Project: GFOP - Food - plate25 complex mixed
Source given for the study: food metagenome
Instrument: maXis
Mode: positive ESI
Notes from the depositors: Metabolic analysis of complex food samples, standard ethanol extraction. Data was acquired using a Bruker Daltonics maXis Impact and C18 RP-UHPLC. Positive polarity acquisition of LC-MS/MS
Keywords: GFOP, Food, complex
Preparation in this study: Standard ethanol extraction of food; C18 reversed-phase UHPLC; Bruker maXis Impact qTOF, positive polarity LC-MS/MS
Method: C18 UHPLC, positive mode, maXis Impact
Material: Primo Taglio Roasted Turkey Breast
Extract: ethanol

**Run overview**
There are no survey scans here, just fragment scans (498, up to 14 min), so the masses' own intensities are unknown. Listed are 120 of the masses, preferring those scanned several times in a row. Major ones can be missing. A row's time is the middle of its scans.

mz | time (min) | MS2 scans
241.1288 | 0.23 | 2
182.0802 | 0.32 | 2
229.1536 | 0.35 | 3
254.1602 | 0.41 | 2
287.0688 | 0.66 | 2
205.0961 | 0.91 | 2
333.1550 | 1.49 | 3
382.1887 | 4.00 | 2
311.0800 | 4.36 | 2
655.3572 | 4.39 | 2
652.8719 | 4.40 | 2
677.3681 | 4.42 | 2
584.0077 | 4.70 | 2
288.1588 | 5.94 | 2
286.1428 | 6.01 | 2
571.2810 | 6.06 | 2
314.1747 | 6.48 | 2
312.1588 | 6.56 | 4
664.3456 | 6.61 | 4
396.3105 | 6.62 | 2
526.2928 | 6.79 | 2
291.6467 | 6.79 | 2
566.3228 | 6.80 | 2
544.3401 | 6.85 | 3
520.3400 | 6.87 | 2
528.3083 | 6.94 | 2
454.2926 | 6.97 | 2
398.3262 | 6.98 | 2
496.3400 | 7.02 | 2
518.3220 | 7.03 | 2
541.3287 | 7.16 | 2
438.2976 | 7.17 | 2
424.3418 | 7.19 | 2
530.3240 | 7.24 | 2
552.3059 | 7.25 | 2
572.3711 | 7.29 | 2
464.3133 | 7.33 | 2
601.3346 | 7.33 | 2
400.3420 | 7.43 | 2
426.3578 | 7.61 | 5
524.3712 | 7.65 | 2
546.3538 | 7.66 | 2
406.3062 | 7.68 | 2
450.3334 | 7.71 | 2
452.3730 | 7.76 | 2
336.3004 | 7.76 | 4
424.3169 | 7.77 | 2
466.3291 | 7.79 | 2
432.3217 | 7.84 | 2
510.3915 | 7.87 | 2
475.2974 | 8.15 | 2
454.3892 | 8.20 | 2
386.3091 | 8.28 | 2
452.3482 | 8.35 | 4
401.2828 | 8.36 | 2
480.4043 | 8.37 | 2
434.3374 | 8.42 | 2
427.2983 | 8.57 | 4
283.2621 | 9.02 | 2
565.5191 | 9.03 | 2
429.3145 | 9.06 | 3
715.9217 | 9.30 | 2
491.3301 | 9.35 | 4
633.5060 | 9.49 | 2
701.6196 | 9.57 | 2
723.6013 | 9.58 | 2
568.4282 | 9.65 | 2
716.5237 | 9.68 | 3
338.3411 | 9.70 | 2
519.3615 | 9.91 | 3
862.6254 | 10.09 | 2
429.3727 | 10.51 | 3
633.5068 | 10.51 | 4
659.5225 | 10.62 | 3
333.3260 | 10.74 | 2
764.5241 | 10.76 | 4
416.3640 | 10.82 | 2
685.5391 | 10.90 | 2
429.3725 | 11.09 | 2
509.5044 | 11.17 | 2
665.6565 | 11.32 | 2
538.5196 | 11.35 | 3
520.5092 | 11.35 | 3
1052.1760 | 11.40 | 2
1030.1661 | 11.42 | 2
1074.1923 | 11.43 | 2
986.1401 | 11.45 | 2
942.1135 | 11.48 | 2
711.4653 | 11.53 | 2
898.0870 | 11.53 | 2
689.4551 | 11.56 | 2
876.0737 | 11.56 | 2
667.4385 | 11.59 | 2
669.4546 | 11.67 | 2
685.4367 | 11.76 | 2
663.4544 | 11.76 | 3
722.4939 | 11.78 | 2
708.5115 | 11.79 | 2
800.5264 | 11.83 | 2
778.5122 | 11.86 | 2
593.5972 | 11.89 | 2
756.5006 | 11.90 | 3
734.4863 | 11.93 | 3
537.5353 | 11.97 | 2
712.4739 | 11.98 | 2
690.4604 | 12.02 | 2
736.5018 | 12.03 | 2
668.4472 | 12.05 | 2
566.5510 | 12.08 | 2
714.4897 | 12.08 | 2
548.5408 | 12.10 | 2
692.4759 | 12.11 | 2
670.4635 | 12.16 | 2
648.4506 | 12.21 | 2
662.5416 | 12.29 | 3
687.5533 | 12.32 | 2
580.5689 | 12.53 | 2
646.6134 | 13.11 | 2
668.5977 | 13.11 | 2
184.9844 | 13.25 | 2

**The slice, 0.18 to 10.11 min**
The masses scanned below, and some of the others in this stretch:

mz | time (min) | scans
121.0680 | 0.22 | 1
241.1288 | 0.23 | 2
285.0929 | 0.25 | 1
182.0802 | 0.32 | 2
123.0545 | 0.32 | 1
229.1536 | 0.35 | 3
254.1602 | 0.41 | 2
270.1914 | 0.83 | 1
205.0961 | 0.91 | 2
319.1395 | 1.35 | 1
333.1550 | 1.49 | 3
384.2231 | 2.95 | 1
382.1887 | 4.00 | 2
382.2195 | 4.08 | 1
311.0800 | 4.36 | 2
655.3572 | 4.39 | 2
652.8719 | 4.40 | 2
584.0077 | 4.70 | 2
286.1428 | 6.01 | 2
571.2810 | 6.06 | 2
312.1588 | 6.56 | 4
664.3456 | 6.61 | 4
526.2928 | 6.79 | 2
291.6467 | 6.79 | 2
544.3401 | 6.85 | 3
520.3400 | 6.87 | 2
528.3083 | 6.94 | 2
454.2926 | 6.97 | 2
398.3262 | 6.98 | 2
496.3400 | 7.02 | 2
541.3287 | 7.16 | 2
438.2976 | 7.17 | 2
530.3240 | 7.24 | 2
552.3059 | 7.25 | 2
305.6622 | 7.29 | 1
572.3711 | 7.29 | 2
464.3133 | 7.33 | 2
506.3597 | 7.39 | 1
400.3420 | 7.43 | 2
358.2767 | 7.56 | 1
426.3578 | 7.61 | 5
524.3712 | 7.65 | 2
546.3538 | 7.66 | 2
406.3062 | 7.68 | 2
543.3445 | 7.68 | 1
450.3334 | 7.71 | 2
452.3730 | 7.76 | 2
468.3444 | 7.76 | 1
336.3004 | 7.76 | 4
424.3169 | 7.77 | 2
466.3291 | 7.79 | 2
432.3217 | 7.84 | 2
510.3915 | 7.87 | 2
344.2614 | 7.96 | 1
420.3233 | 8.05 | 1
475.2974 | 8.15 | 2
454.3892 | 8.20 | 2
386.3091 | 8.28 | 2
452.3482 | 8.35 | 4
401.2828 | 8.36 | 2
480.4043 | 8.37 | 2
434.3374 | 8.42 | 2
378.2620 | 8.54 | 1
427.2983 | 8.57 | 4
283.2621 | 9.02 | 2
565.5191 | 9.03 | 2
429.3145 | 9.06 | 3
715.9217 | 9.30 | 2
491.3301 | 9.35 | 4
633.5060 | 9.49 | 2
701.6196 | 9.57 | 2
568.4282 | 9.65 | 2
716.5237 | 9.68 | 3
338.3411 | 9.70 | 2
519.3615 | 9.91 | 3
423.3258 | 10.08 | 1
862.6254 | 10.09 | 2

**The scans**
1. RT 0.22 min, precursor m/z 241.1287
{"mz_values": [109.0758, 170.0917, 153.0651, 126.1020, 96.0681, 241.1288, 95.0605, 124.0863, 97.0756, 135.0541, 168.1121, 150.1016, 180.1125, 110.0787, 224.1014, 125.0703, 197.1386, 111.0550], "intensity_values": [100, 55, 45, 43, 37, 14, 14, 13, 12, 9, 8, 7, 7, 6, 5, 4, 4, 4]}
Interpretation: Putatively Anserine (C10H16N4O3, [M+H]+): Cn1cncc1CC(N=C(O)CCN)C(=O)O. Belongs to Organic acids and derivatives / Peptidomimetics.
Fragment ions:
- 241.1288 C10H17N4O3+ precursor
- 224.1014 C10H14N3O3+ (NH3 lost)
- 197.1386 C9H17N4O+ (CO2 lost)
- 180.1125 C9H14N3O+ (CH3NO2 lost)
- 170.0917 C7H12N3O2+ (C3H5NO lost)
- 168.1121 C8H14N3O+ (C2H3NO2 lost)
- 153.0651 C7H9N2O2+ (C3H8N2O lost)
- 150.1016 C8H12N3+ (C2H5NO3 lost)
- 135.0541 C7H7N2O+
- 126.1020 C6H12N3+
- 125.0703 C6H9N2O+
- 124.0863 C6H10N3+
- 111.0550 C5H7N2O+
- 109.0758 C6H9N2+
- 97.0756 C5H9N2+
- 95.0605 C5H7N2+

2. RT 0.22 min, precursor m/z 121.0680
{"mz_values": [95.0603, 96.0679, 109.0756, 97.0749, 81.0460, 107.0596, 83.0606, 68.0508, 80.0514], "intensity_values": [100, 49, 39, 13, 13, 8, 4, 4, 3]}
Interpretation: Not annotated.

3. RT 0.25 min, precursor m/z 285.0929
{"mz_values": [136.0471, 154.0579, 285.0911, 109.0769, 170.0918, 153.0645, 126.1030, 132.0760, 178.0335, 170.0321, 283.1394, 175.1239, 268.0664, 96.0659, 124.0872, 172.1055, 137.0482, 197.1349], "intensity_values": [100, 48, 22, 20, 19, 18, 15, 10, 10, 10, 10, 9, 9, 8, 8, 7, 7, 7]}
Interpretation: Elutes with scan 1, and together they fit one molecule, C10H16N4O3, as [M+H]+ there and [M+2Na-H]+ here. Without that clue: Unassigned.

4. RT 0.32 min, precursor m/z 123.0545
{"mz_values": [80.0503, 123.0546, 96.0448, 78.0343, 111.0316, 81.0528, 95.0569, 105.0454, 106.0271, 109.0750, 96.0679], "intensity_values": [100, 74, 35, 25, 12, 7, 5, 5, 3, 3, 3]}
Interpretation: Low-mass fragments fit 96.0448 C5H6NO+, 78.0343 C5H4N+.

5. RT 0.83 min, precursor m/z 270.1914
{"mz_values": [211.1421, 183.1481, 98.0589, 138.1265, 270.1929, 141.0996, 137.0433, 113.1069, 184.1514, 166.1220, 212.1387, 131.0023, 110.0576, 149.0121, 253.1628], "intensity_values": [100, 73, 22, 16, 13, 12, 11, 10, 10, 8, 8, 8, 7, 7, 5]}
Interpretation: [M+H]+ of C12H23N5O2; a weak lead is cyclo(L-Leu-Arg), CC(C)CC1NC(=O)C(CCCNC(=N)N)NC1=O or something close to it. Class: Carboxylic acids and derivatives.
Fragment ions:
- 270.1929 C12H24N5O2+ precursor
- 212.1387 C10H18N3O2+ (C2H6N2 lost)
- 183.1481 C10H19N2O+ (C2H5N3O lost)
- 166.1220 C10H16NO+
- 138.1265 C9H16N+
- 113.1069 C6H13N2+
- 98.0589 C5H8NO+

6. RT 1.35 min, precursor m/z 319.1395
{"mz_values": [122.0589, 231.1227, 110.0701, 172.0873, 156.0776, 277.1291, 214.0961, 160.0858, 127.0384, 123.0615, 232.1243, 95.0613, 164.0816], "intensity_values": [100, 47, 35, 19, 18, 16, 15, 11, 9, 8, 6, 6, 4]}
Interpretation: C15H19N4O4+; most likely C15H18N4O4 as [M+H]+. No structure assigned. Class: Carboxylic acids and derivatives.
Fragment ions:
- 277.1291 C13H17N4O3+ (C2H2O lost)
- 231.1227 C12H15N4O+ (C3H4O3 lost)
- 214.0961 C12H12N3O+
- 172.0873 C12H12O+•
- 164.0816 C8H10N3O+
- 160.0858 C9H10N3+
- 127.0384 C6H7O3+
- 122.0589 C7H8NO+
- 110.0701 C5H8N3+
Candidates for C15H18N4O4 [M+H]+, with the chance of each:
- CC(=O)c1cccn1CCC(=O)NC(Cc1cnc[nH]1)C(=O)O (in silico) (17%)
- not listed (83%)

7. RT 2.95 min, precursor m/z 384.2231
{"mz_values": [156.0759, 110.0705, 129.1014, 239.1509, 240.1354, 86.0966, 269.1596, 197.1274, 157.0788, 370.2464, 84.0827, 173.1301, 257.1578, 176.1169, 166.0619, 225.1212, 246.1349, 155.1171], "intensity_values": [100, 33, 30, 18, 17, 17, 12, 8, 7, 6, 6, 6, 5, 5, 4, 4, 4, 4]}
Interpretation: C17H30N5O5+; most likely C17H29N5O5 as [M+H]+. No structure assigned.
Fragment ions:
- 269.1596 C12H21N4O3+
- 239.1509 C13H21NO3+•
- 197.1274 C10H17N2O2+
- 176.1169 C10H14N3+
- 156.0759 C6H10N3O2+
- 155.1171 C8H15N2O+
- 129.1014 C6H13N2O+
- 110.0705 C5H8N3+
- 86.0966 C5H12N+
Candidates for C17H29N5O5 [M+H]+, with the chance of each:
- CC(C)CC(NC(=O)C(N)C(C)CO)C(=O)NC(Cc1cnc[nH]1)C(=O)O (in silico) (14%)
- CCC(C)C(NC(=O)C(N)C(C)CO)C(=O)NC(Cc1cnc[nH]1)C(=O)O (in silico) (4%)
- not listed (82%)

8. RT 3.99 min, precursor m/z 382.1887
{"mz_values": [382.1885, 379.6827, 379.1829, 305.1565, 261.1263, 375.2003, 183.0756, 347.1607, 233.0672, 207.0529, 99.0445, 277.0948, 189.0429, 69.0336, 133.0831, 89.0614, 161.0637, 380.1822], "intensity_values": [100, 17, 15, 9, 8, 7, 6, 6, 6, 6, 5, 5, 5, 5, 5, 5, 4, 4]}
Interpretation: Low-mass fragments fit 99.0445 C5H7O2+, 69.0336 C4H5O+.

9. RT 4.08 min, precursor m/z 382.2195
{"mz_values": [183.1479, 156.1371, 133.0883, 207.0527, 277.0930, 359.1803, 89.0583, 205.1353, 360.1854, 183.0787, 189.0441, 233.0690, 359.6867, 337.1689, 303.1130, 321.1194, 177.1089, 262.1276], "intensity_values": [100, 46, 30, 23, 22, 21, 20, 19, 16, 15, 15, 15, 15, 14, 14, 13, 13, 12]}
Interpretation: Low-mass fragments fit 89.0583 C4H9O2+. Possible markers: 89.0583 (polyethylene glycol unit).

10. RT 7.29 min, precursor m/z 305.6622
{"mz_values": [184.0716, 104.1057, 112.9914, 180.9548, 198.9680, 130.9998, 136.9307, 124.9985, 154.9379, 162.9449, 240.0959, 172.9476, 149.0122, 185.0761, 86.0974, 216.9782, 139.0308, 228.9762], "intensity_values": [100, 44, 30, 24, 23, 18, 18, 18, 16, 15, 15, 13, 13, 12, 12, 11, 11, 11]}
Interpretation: Low-mass fragments fit 104.1057 C5H14NO+. Possible markers: 104.1057 (choline).

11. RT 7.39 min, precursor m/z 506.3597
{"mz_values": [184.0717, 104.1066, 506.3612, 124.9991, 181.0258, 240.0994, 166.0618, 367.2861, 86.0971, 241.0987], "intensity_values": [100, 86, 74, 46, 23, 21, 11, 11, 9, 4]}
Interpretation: A weak lead: LPC O-18:2, C26H52NO6P, [M+H]+.
Fragment ions:
- 506.3612 C26H53NO6P+ precursor
- 367.2861 C25H37NO+•
- 184.0717 C5H15NO4P+
- 181.0258 C5H10O5P+
- 166.0618 C5H13NO3P+
- 124.9991 C2H6O4P+
- 104.1066 C5H14NO+
- 86.0971 C5H12N+

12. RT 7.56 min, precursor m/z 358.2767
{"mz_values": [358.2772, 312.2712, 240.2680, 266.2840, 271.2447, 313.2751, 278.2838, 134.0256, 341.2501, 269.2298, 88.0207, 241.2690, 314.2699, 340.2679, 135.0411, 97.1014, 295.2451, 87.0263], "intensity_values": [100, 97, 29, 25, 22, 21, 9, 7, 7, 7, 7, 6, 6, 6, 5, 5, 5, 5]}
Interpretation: C20H40NO2S+; most likely C20H39NO2S as [M+H]+. No structure assigned. Class: Carboxylic acids and derivatives.
Fragment ions:
- 358.2772 C20H40NO2S+ precursor
- 341.2501 C20H37O2S+ (NH3 lost)
- 312.2712 C19H38NS+ (CH2O2 lost)
- 295.2451 C19H35S+ (CH5NO2 lost)
- 278.2838 C19H36N+ (CH4O2S lost)
- 271.2447 C17H35S+ (C3H5NO2 lost)
- 269.2298 C17H33S+ (C3H7NO2 lost)
- 266.2840 C18H36N+ (C2H4O2S lost)
- 240.2680 C16H34N+
- 134.0256 C4H8NO2S+
- 97.1014 C7H13+
- 88.0207 C3H6NS+
- 87.0263 C4H7S+
Candidates for C20H39NO2S [M+H]+, with the chance of each:
- CCCCCCCCCCCCCCCC1NC(C(=O)O)CCS1 (in silico) (18%)
- not listed (82%)

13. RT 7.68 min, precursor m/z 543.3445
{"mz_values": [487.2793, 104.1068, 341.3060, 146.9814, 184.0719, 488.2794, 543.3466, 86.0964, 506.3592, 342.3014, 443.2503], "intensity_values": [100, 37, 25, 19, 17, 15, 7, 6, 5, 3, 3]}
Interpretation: Mass differences fit C4H8 to 487.2793. Low-mass fragments fit 104.1068 C5H14NO+, 86.0964 C5H12N+. Possible markers: 104.1068 (choline).

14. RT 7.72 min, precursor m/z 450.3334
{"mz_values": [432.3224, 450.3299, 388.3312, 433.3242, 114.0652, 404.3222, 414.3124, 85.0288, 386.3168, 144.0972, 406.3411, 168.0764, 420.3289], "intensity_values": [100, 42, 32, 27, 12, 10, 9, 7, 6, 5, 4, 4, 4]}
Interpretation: C25H44N3O4+; most likely C25H43N3O4 as [M+H]+. No structure assigned.
Fragment ions:
- 450.3299 C25H44N3O4+ precursor
- 432.3224 C25H42N3O3+ (H2O lost)
- 406.3411 C24H44N3O2+ (CO2 lost)
- 388.3312 C24H42N3O+ (CH2O3 lost)
- 386.3168 C24H40N3O+ (CH2O2 + H2O lost)
- 114.0652 C4H8N3O+
- 85.0288 C4H5O2+

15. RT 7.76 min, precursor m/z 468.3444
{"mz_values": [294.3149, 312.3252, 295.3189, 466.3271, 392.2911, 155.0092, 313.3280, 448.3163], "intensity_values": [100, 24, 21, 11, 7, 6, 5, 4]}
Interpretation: Probably LPE O-18:0, C23H50NO6P, as [M+H]+.
Fragment ions:
- 392.2911 C20H43NO4P+ (C3H8O2 lost)
- 312.3252 C20H42NO+
- 294.3149 C20H40N+
- 155.0092 C3H8O5P+

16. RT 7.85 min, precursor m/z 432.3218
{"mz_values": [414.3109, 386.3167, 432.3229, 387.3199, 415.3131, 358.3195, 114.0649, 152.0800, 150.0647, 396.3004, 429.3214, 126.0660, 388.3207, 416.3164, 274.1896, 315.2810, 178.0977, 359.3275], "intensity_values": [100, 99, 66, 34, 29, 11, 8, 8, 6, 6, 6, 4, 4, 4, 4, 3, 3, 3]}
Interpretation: Tentative composition C25H42N3O3+.
Fragment ions:
- 432.3229 C25H42N3O3+ precursor
- 414.3109 C25H40N3O2+ (H2O lost)
- 396.3004 C25H38N3O+ (2 H2O lost)
- 386.3167 C24H40N3O+ (CH2O2 lost)
- 358.3195 C23H40N3+ (C2H2O3 lost)
- 150.0647 C7H8N3O+
- 126.0660 C5H8N3O+
- 114.0649 C4H8N3O+

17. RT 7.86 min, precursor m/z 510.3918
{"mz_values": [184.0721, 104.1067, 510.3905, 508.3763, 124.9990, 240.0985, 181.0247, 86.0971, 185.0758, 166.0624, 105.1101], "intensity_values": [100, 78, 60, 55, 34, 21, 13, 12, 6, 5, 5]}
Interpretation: C26H57NO6P+; most likely C26H56NO6P as [M+H]+. No structure assigned. Class: Glycerophospholipids.
Fragment ions:
- 510.3905 C26H57NO6P+ precursor
- 240.0985 C8H19NO5P+
- 184.0721 C5H15NO4P+
- 181.0247 C5H10O5P+
- 166.0624 C5H13NO3P+
- 124.9990 C2H6O4P+
- 104.1067 C5H14NO+
- 86.0971 C5H12N+

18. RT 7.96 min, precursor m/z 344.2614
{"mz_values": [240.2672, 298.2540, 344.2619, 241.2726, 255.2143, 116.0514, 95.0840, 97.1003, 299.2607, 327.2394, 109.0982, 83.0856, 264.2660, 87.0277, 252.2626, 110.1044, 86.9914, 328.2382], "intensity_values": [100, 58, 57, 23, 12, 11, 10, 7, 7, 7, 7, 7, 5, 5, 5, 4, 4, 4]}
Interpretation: C19H38NO2S+; most likely C19H37NO2S as [M+H]+. No structure assigned. Class: Carboxylic acids and derivatives.
Fragment ions:
- 344.2619 C19H38NO2S+ precursor
- 298.2540 C18H36NS+ (CH2O2 lost)
- 264.2660 C18H34N+ (CH4O2S lost)
- 255.2143 C16H31S+ (C3H7NO2 lost)
- 240.2672 C16H34N+
- 116.0514 C5H10NS+
- 97.1003 C7H13+
- 83.0856 C6H11+
Candidates for C19H37NO2S [M+H]+, with the chance of each:
- CCCCCCCCCCCCCCCC1NC(C(=O)O)CS1 (in silico) (21%)
- not listed (79%)

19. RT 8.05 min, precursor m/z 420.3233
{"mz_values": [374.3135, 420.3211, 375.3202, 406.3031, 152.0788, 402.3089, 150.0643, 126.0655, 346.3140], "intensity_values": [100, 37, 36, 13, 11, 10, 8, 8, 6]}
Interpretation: C24H42N3O3+; most likely C24H41N3O3 as [M+H]+. No structure assigned. Class: Carboxylic acids and derivatives.
Fragment ions:
- 420.3211 C24H42N3O3+ precursor
- 406.3031 C23H40N3O3+ (CH2 lost)
- 402.3089 C24H40N3O2+ (H2O lost)
- 374.3135 C23H40N3O+ (CH2O2 lost)
- 126.0655 C5H8N3O+

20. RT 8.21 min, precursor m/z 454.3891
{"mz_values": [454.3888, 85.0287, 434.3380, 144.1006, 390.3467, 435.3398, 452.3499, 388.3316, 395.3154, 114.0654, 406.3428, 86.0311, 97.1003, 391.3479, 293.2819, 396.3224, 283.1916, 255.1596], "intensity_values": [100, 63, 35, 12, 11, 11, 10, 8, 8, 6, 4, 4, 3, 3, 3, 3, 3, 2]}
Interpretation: Fragments are those of a acylcarnitine. Mass fits CAR 20:1, C27H51NO4, as [M+H]+.
Fragment ions:
- 454.3888 C27H52NO4+ precursor
- 395.3154 C24H43O4+ (C3H9N lost)
- 390.3467 C26H46O2+•
- 388.3316 C26H44O2+•
- 293.2819 C20H37O+
- 144.1006 C7H14NO2+
- 97.1003 C7H13+
- 85.0287 C4H5O2+

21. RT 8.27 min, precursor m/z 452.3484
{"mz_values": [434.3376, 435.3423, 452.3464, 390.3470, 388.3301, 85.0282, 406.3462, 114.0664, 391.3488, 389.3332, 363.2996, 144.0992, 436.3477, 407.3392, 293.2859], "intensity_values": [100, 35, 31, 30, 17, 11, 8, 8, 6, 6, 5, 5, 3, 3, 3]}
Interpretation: C25H46N3O4+; most likely C25H45N3O4 as [M+H]+. No structure assigned.
Fragment ions:
- 452.3464 C25H46N3O4+ precursor
- 434.3376 C25H44N3O3+ (H2O lost)
- 390.3470 C24H44N3O+ (CH2O3 lost)
- 388.3301 C24H42N3O+ (CH2O2 + H2O lost)
- 363.2996 C22H39N2O2+ (C3H7NO2 lost)
- 114.0664 C4H8N3O+
- 85.0282 C4H5O2+

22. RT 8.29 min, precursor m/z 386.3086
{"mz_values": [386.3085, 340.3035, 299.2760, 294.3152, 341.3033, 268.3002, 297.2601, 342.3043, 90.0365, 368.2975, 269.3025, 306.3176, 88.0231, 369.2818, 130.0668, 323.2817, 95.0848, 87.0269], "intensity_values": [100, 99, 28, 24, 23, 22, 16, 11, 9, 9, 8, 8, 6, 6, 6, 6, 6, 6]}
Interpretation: Tentative composition C22H44NO2S+.
Fragment ions:
- 386.3085 C22H44NO2S+ precursor
- 369.2818 C22H41O2S+ (NH3 lost)
- 368.2975 C22H42NOS+ (H2O lost)
- 340.3035 C21H42NS+ (CH2O2 lost)
- 299.2760 C19H39S+ (C3H5NO2 lost)
- 297.2601 C19H37S+ (C3H7NO2 lost)
- 294.3152 C20H40N+ (C2H4O2S lost)
- 268.3002 C18H38N+
- 95.0848 C7H11+
- 90.0365 C3H8NS+
- 87.0269 C4H7S+

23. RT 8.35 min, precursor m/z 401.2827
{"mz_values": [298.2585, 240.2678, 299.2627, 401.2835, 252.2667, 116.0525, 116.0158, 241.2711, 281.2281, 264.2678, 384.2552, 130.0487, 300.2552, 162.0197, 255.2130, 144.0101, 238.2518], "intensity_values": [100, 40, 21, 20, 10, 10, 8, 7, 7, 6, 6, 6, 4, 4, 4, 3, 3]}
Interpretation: C21H41N2O3S+; most likely C21H40N2O3S as [M+H]+. No structure assigned. Class: Carboxylic acids and derivatives.
Fragment ions:
- 401.2835 C21H41N2O3S+ precursor
- 384.2552 C21H38NO3S+ (NH3 lost)
- 281.2281 C18H33S+
- 264.2678 C18H34N+
- 255.2130 C16H31S+
- 252.2667 C17H34N+
- 240.2678 C16H34N+
- 130.0487 C5H8NO3+
- 116.0525 C5H10NS+
- 116.0158 C4H6NOS+
Candidates for C21H40N2O3S [M+H]+, with the chance of each:
- CCCCCCCCCCCCCCCC1NC(C(=O)NCC(=O)O)CS1 (in silico) (18%)
- not listed (82%)

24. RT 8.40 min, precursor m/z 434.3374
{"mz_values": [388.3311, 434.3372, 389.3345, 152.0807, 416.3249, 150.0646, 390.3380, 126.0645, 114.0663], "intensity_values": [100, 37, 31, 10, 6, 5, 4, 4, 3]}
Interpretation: Comes out with scan 21, and the two masses fit one molecule, C25H45N3O4, as [M+H]+ there and [M+H-H2O]+ here. The ion is then C25H44N3O3+.
Fragment ions:
- 434.3372 C25H44N3O3+ precursor
- 416.3249 C25H42N3O2+ (H2O lost)
- 388.3311 C24H42N3O+ (CH2O2 lost)
- 152.0807 C7H10N3O+
- 150.0646 C7H8N3O+

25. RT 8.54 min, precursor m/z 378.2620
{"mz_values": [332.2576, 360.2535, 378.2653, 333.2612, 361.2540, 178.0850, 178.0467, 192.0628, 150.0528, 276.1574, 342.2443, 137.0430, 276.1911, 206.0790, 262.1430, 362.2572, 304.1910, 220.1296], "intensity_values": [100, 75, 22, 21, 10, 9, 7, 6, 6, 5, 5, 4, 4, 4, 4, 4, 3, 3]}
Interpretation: C22H36NO4+; most likely C22H35NO4 as [M+H]+. No structure assigned.
Fragment ions:
- 378.2653 C22H36NO4+ precursor
- 360.2535 C22H34NO3+ (H2O lost)
- 332.2576 C21H34NO2+ (CH2O2 lost)
- 276.1574 C16H22NO3+
- 178.0850 C10H12NO2+

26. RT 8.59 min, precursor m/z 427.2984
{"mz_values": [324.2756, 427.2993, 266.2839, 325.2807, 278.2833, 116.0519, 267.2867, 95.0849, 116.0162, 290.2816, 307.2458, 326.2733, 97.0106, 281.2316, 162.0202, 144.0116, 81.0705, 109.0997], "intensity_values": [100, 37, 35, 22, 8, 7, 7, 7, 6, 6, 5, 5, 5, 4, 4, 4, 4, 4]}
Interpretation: C23H43N2O3S+; most likely C23H42N2O3S as [M+H]+. No structure assigned. Class: Carboxylic acids and derivatives.
Fragment ions:
- 427.2993 C23H43N2O3S+ precursor
- 307.2458 C20H35S+
- 290.2816 C20H36N+
- 278.2833 C19H36N+
- 266.2839 C18H36N+
- 116.0519 C5H10NS+
- 116.0162 C4H6NOS+
- 97.0106 C5H5S+
- 95.0849 C7H11+
Candidates for C23H42N2O3S [M+H]+, with the chance of each:
- CCCCCCCCC=CCCCCCCCC1NC(C(=O)NCC(=O)O)CS1 (in silico) (11%)
- CCCCCC=CCC=CCCCCCCCCNC(CS)C(=O)NCC(=O)O (in silico) (5%)
- not listed (84%)

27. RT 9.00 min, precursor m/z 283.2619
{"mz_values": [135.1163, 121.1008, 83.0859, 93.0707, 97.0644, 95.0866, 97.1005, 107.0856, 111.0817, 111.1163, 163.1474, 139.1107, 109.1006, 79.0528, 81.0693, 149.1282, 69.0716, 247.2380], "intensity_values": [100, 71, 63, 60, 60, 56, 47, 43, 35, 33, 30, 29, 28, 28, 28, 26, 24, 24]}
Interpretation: C18H35O2+; most likely C18H34O2 as [M+H]+. No structure assigned.
Fragment ions:
- 139.1107 C9H15O+
- 135.1163 C10H15+
- 121.1008 C9H13+
- 111.1163 C8H15+
- 109.1006 C8H13+
- 107.0856 C8H11+
- 97.1005 C7H13+
- 97.0644 C6H9O+
- 83.0859 C6H11+
- 81.0693 C6H9+

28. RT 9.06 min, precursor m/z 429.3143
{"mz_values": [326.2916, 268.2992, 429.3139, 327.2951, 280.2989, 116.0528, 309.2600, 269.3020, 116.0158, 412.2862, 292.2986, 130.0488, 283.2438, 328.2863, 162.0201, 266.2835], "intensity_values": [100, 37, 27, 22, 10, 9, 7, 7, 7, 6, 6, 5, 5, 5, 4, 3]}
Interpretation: C23H45N2O3S+; most likely C23H44N2O3S as [M+H]+. No structure assigned. Class: Carboxylic acids and derivatives.
Fragment ions:
- 429.3139 C23H45N2O3S+ precursor
- 412.2862 C23H42NO3S+ (NH3 lost)
- 309.2600 C20H37S+
- 292.2986 C20H38N+
- 283.2438 C18H35S+
- 280.2989 C19H38N+
- 268.2992 C18H38N+
- 130.0488 C5H8NO3+
- 116.0528 C5H10NS+
- 116.0158 C4H6NOS+
Candidates for C23H44N2O3S [M+H]+, with the chance of each:
- CCCCCCCCCCCCCCCCCC1NC(C(=O)NCC(=O)O)CS1 (in silico) (10%)
- CCCCCCCCC=CCCCCCCCCNC(CS)C(=O)NCC(=O)O (in silico) (7%)
- not listed (83%)

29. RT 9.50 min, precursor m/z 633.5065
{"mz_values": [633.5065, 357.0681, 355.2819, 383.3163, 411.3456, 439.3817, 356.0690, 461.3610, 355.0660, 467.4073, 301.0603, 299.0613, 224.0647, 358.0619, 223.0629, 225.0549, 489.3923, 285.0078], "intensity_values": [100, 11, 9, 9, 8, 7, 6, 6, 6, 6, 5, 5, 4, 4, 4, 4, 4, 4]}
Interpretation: Tentative composition C37H70NaO6+. This spectrum alone may not be enough to confirm it.

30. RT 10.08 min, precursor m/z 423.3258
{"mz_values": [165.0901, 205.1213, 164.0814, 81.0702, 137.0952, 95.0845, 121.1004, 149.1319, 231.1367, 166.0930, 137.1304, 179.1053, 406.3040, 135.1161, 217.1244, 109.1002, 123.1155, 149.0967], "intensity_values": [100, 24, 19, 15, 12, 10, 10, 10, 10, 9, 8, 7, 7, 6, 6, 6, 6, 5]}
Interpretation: Tentative composition C29H43O2+. Class: Prenol lipids.
Fragment ions:
- 231.1367 C15H19O2+
- 205.1213 C13H17O2+
- 179.1053 C11H15O2+
- 165.0901 C10H13O2+
- 149.1319 C11H17+
- 137.0952 C9H13O+
- 135.1161 C10H15+
- 123.1155 C9H15+
- 121.1004 C9H13+
- 109.1002 C8H13+
- 95.0845 C7H11+
- 81.0702 C6H9+
Candidates, with the chance of each:
- Vatiquinone, CC(C)=CCCC(C)=CCCC(C)=CCCC(C)(O)CCC1=C(C)C(=O)C(C)=C(C)C1=O as [M+H-H2O]+ (7%)
- CC(C=CC1C(C)CCCC1(C)C)=CC=CC1(C)CCc2c(C)c(O)c(C)c(C)c2O1 as [M+H]+ (6%)
- CC(C)=CCCC(C)=CCCC(C)=CC=CC1(C)CCc2c(C)c(O)c(C)c(C)c2O1 as [M+H]+ (in silico) (4%)
- not listed (83%)

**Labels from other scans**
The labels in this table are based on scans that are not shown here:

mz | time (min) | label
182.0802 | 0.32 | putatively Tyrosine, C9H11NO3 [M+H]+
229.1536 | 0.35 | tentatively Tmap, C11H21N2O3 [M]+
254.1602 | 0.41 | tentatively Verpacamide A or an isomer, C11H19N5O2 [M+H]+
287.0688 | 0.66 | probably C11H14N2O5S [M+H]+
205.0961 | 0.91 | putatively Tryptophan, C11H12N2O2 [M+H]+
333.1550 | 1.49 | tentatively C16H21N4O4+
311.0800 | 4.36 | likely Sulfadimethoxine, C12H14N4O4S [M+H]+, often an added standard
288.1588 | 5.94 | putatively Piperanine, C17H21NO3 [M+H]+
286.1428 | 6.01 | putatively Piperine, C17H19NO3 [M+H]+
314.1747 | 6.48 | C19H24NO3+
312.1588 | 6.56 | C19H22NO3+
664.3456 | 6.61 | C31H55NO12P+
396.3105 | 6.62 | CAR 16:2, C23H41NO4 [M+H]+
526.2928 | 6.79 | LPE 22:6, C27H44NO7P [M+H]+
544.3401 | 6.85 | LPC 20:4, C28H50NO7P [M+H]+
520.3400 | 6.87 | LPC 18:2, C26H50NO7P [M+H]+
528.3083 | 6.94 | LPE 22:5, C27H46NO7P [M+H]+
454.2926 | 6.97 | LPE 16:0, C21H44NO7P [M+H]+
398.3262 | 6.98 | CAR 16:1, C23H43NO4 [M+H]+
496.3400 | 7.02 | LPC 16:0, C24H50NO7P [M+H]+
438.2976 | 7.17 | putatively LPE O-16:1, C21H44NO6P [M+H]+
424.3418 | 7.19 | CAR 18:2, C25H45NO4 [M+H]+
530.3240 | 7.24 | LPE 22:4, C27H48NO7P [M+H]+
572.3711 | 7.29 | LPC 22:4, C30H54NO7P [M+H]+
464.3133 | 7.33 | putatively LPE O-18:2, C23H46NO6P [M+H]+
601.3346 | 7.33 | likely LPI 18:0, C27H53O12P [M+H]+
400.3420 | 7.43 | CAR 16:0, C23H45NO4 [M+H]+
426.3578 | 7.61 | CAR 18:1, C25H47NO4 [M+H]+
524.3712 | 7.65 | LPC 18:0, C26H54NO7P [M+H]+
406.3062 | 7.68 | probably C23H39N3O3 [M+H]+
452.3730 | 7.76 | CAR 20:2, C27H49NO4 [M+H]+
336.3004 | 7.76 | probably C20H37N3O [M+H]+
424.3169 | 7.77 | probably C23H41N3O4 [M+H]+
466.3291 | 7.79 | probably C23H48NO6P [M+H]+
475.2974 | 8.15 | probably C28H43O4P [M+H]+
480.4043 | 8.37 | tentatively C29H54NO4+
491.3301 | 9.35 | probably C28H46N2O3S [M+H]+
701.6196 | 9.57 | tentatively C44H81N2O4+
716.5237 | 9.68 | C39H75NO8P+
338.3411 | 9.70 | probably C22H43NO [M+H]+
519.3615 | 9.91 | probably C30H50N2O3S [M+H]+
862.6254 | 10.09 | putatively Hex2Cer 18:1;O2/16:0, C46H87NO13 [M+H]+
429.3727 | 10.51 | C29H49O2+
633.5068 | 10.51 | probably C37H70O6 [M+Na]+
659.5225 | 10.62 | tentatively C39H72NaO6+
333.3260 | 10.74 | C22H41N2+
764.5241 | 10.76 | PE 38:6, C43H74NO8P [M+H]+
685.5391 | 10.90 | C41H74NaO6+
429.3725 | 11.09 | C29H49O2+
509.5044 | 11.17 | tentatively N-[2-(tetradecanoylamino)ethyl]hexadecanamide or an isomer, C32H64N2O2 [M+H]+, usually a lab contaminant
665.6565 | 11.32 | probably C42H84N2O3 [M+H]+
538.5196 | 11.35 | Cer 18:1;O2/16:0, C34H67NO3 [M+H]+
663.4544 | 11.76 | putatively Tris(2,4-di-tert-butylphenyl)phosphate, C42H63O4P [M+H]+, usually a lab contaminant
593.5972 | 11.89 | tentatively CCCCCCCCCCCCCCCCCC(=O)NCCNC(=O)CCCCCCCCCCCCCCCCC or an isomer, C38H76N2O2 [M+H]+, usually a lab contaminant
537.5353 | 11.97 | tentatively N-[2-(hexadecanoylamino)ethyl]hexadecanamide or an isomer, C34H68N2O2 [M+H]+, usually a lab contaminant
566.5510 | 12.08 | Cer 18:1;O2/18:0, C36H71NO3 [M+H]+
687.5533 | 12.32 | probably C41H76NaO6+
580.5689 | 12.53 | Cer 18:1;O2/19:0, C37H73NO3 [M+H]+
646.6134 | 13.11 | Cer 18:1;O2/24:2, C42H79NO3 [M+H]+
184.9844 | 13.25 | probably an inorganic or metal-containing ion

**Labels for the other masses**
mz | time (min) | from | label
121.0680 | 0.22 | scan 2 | unassigned
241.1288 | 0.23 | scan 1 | putatively Anserine, C10H16N4O3 [M+H]+
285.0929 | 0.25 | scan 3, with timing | probably [M+2Na-H]+ of the molecule that gives 241.1288 (putatively Anserine)
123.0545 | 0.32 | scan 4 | unassigned
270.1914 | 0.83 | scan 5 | tentatively cyclo(L-Leu-Arg) or an isomer, C12H23N5O2 [M+H]+
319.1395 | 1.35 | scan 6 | probably C15H18N4O4 [M+H]+
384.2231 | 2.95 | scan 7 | probably C17H29N5O5 [M+H]+
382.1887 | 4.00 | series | probably a PEG-type polymer or detergent, in a series 44.026 Da apart in neutral mass
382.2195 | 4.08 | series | probably a PEG-type polymer or detergent, in a series 44.026 Da apart in neutral mass
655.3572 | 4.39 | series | probably a PEG-type polymer or detergent, in a series 44.026 Da apart in neutral mass
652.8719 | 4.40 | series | probably a PEG-type polymer or detergent, in a series 44.026 Da apart in neutral mass
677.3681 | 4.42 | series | probably a PEG-type polymer or detergent, in a series 44.026 Da apart in neutral mass
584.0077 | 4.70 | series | probably a PEG-type polymer or detergent, in a series 44.026 Da apart in neutral mass
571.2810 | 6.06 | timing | probably [2M+H]+ of the molecule that gives 286.1428 (putatively Piperine)
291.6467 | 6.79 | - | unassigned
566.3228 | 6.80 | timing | probably [M+Na]+ of the molecule that gives 544.3401 (LPC 20:4)
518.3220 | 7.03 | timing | probably [M+Na]+ of the molecule that gives 496.3400 (LPC 16:0)
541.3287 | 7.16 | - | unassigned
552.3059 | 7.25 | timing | probably [M+Na]+ of the molecule that gives 530.3240 (LPE 22:4)
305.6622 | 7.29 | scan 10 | unassigned
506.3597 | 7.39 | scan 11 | tentatively LPC O-18:2, C26H52NO6P [M+H]+
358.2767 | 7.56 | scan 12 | probably C20H39NO2S [M+H]+
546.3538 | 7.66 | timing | probably [M+Na]+ of the molecule that gives 524.3712 (LPC 18:0)
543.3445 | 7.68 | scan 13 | unassigned
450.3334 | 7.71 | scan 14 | probably C25H43N3O4 [M+H]+
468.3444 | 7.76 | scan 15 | likely LPE O-18:0, C23H50NO6P [M+H]+
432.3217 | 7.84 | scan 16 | tentatively C25H42N3O3+
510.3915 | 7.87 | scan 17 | probably C26H56NO6P [M+H]+
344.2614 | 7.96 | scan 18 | probably C19H37NO2S [M+H]+
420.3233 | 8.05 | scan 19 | probably C24H41N3O3 [M+H]+
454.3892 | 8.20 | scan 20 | CAR 20:1, C27H51NO4 [M+H]+
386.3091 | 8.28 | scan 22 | tentatively C22H44NO2S+
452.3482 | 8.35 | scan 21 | probably C25H45N3O4 [M+H]+
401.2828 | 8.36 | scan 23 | probably C21H40N2O3S [M+H]+
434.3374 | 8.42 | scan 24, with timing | probably [M+H-H2O]+ of the molecule that gives 452.3482 (C25H45N3O4)
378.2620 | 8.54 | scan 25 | probably C22H35NO4 [M+H]+
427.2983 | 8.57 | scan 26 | probably C23H42N2O3S [M+H]+
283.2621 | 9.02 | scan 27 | probably C18H34O2 [M+H]+
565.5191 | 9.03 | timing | probably [2M+H]+ of the molecule that gives 283.2621 (C18H34O2)
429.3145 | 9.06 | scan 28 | probably C23H44N2O3S [M+H]+
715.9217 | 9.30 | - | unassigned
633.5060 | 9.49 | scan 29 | tentatively C37H70NaO6+
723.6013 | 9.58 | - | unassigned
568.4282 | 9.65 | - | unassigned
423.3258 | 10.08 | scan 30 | tentatively C29H43O2+
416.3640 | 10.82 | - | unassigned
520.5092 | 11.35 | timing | probably [M+H-H2O]+ of the molecule that gives 538.5196 (Cer 18:1;O2/16:0)
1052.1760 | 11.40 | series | probably a PEG-type polymer or detergent, in a series 44.026 Da apart in neutral mass
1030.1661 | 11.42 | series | probably a PEG-type polymer or detergent, in a series 44.026 Da apart in neutral mass
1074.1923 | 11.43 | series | probably a PEG-type polymer or detergent, in a series 44.026 Da apart in neutral mass
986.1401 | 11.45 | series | probably a PEG-type polymer or detergent, in a series 44.026 Da apart in neutral mass
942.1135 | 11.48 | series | probably a PEG-type polymer or detergent, in a series 44.026 Da apart in neutral mass
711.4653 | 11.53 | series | probably a PEG-type polymer or detergent, in a series 44.026 Da apart in neutral mass
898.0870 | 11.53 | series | probably a PEG-type polymer or detergent, in a series 44.026 Da apart in neutral mass
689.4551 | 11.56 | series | probably a PEG-type polymer or detergent, in a series 44.026 Da apart in neutral mass
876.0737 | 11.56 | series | probably a PEG-type polymer or detergent, in a series 44.026 Da apart in neutral mass
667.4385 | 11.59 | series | probably a PEG-type polymer or detergent, in a series 44.026 Da apart in neutral mass
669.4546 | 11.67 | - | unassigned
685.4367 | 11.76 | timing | probably [M+Na]+ of the molecule that gives 663.4544 (putatively Tris(2,4-di-tert-butylphenyl)phosphate), usually a lab contaminant
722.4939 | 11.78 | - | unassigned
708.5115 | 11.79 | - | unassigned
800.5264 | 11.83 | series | probably a PEG-type polymer or detergent, in a series 44.026 Da apart in neutral mass
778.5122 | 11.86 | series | probably a PEG-type polymer or detergent, in a series 44.026 Da apart in neutral mass
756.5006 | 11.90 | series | probably a PEG-type polymer or detergent, in a series 44.026 Da apart in neutral mass
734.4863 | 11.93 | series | probably a PEG-type polymer or detergent, in a series 44.026 Da apart in neutral mass
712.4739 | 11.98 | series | probably a PEG-type polymer or detergent, in a series 44.026 Da apart in neutral mass
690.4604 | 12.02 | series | probably a PEG-type polymer or detergent, in a series 44.026 Da apart in neutral mass
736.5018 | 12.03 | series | probably a PEG-type polymer or detergent, in a series 44.026 Da apart in neutral mass
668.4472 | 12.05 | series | probably a PEG-type polymer or detergent, in a series 44.026 Da apart in neutral mass
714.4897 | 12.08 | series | probably a PEG-type polymer or detergent, in a series 44.026 Da apart in neutral mass
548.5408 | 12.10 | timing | probably [M+H-H2O]+ of the molecule that gives 566.5510 (Cer 18:1;O2/18:0)
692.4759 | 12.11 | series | probably a PEG-type polymer or detergent, in a series 44.026 Da apart in neutral mass
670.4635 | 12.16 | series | probably a PEG-type polymer or detergent, in a series 44.026 Da apart in neutral mass
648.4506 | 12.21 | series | probably a PEG-type polymer or detergent, in a series 44.026 Da apart in neutral mass
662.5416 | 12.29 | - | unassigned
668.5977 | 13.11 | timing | probably [M+Na]+ of the molecule that gives 646.6134 (Cer 18:1;O2/24:2)

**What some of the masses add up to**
- At 0.23 min, 2 masses probably come from one molecule, putatively Anserine (C10H16N4O3): 241.1288 [M+H]+ and 285.0929 [M+2Na-H]+.
- At 6.01 min, 2 masses probably come from one molecule, putatively Piperine (C17H19NO3): 286.1428 [M+H]+ and 571.2810 [2M+H]+.
- At 6.85 min, 2 masses probably come from one molecule, LPC 20:4 (C28H50NO7P): 544.3401 [M+H]+ and 566.3228 [M+Na]+.
- At 7.02 min, 2 masses probably come from one molecule, LPC 16:0 (C24H50NO7P): 496.3400 [M+H]+ and 518.3220 [M+Na]+.
- At 7.24 min, 2 masses probably come from one molecule, LPE 22:4 (C27H48NO7P): 530.3240 [M+H]+ and 552.3059 [M+Na]+.
- At 7.65 min, 2 masses probably come from one molecule, LPC 18:0 (C26H54NO7P): 524.3712 [M+H]+ and 546.3538 [M+Na]+.
- At 8.35 min, 2 masses probably come from one molecule, C25H45N3O4: 452.3482 [M+H]+ and 434.3374 [M+H-H2O]+.
- At 9.02 min, 2 masses probably come from one molecule, C18H34O2: 283.2621 [M+H]+ and 565.5191 [2M+H]+.
- At 11.35 min, 2 masses probably come from one molecule, Cer 18:1;O2/16:0 (C34H67NO3): 538.5196 [M+H]+ and 520.5092 [M+H-H2O]+.
- At 11.76 min, 2 masses probably come from one molecule, putatively Tris(2,4-di-tert-butylphenyl)phosphate (C42H63O4P), usually a lab contaminant: 663.4544 [M+H]+ and 685.4367 [M+Na]+.
- At 12.08 min, 2 masses probably come from one molecule, Cer 18:1;O2/18:0 (C36H71NO3): 566.5510 [M+H]+ and 548.5408 [M+H-H2O]+.
- At 13.11 min, 2 masses probably come from one molecule, Cer 18:1;O2/24:2 (C42H79NO3): 646.6134 [M+H]+ and 668.5977 [M+Na]+.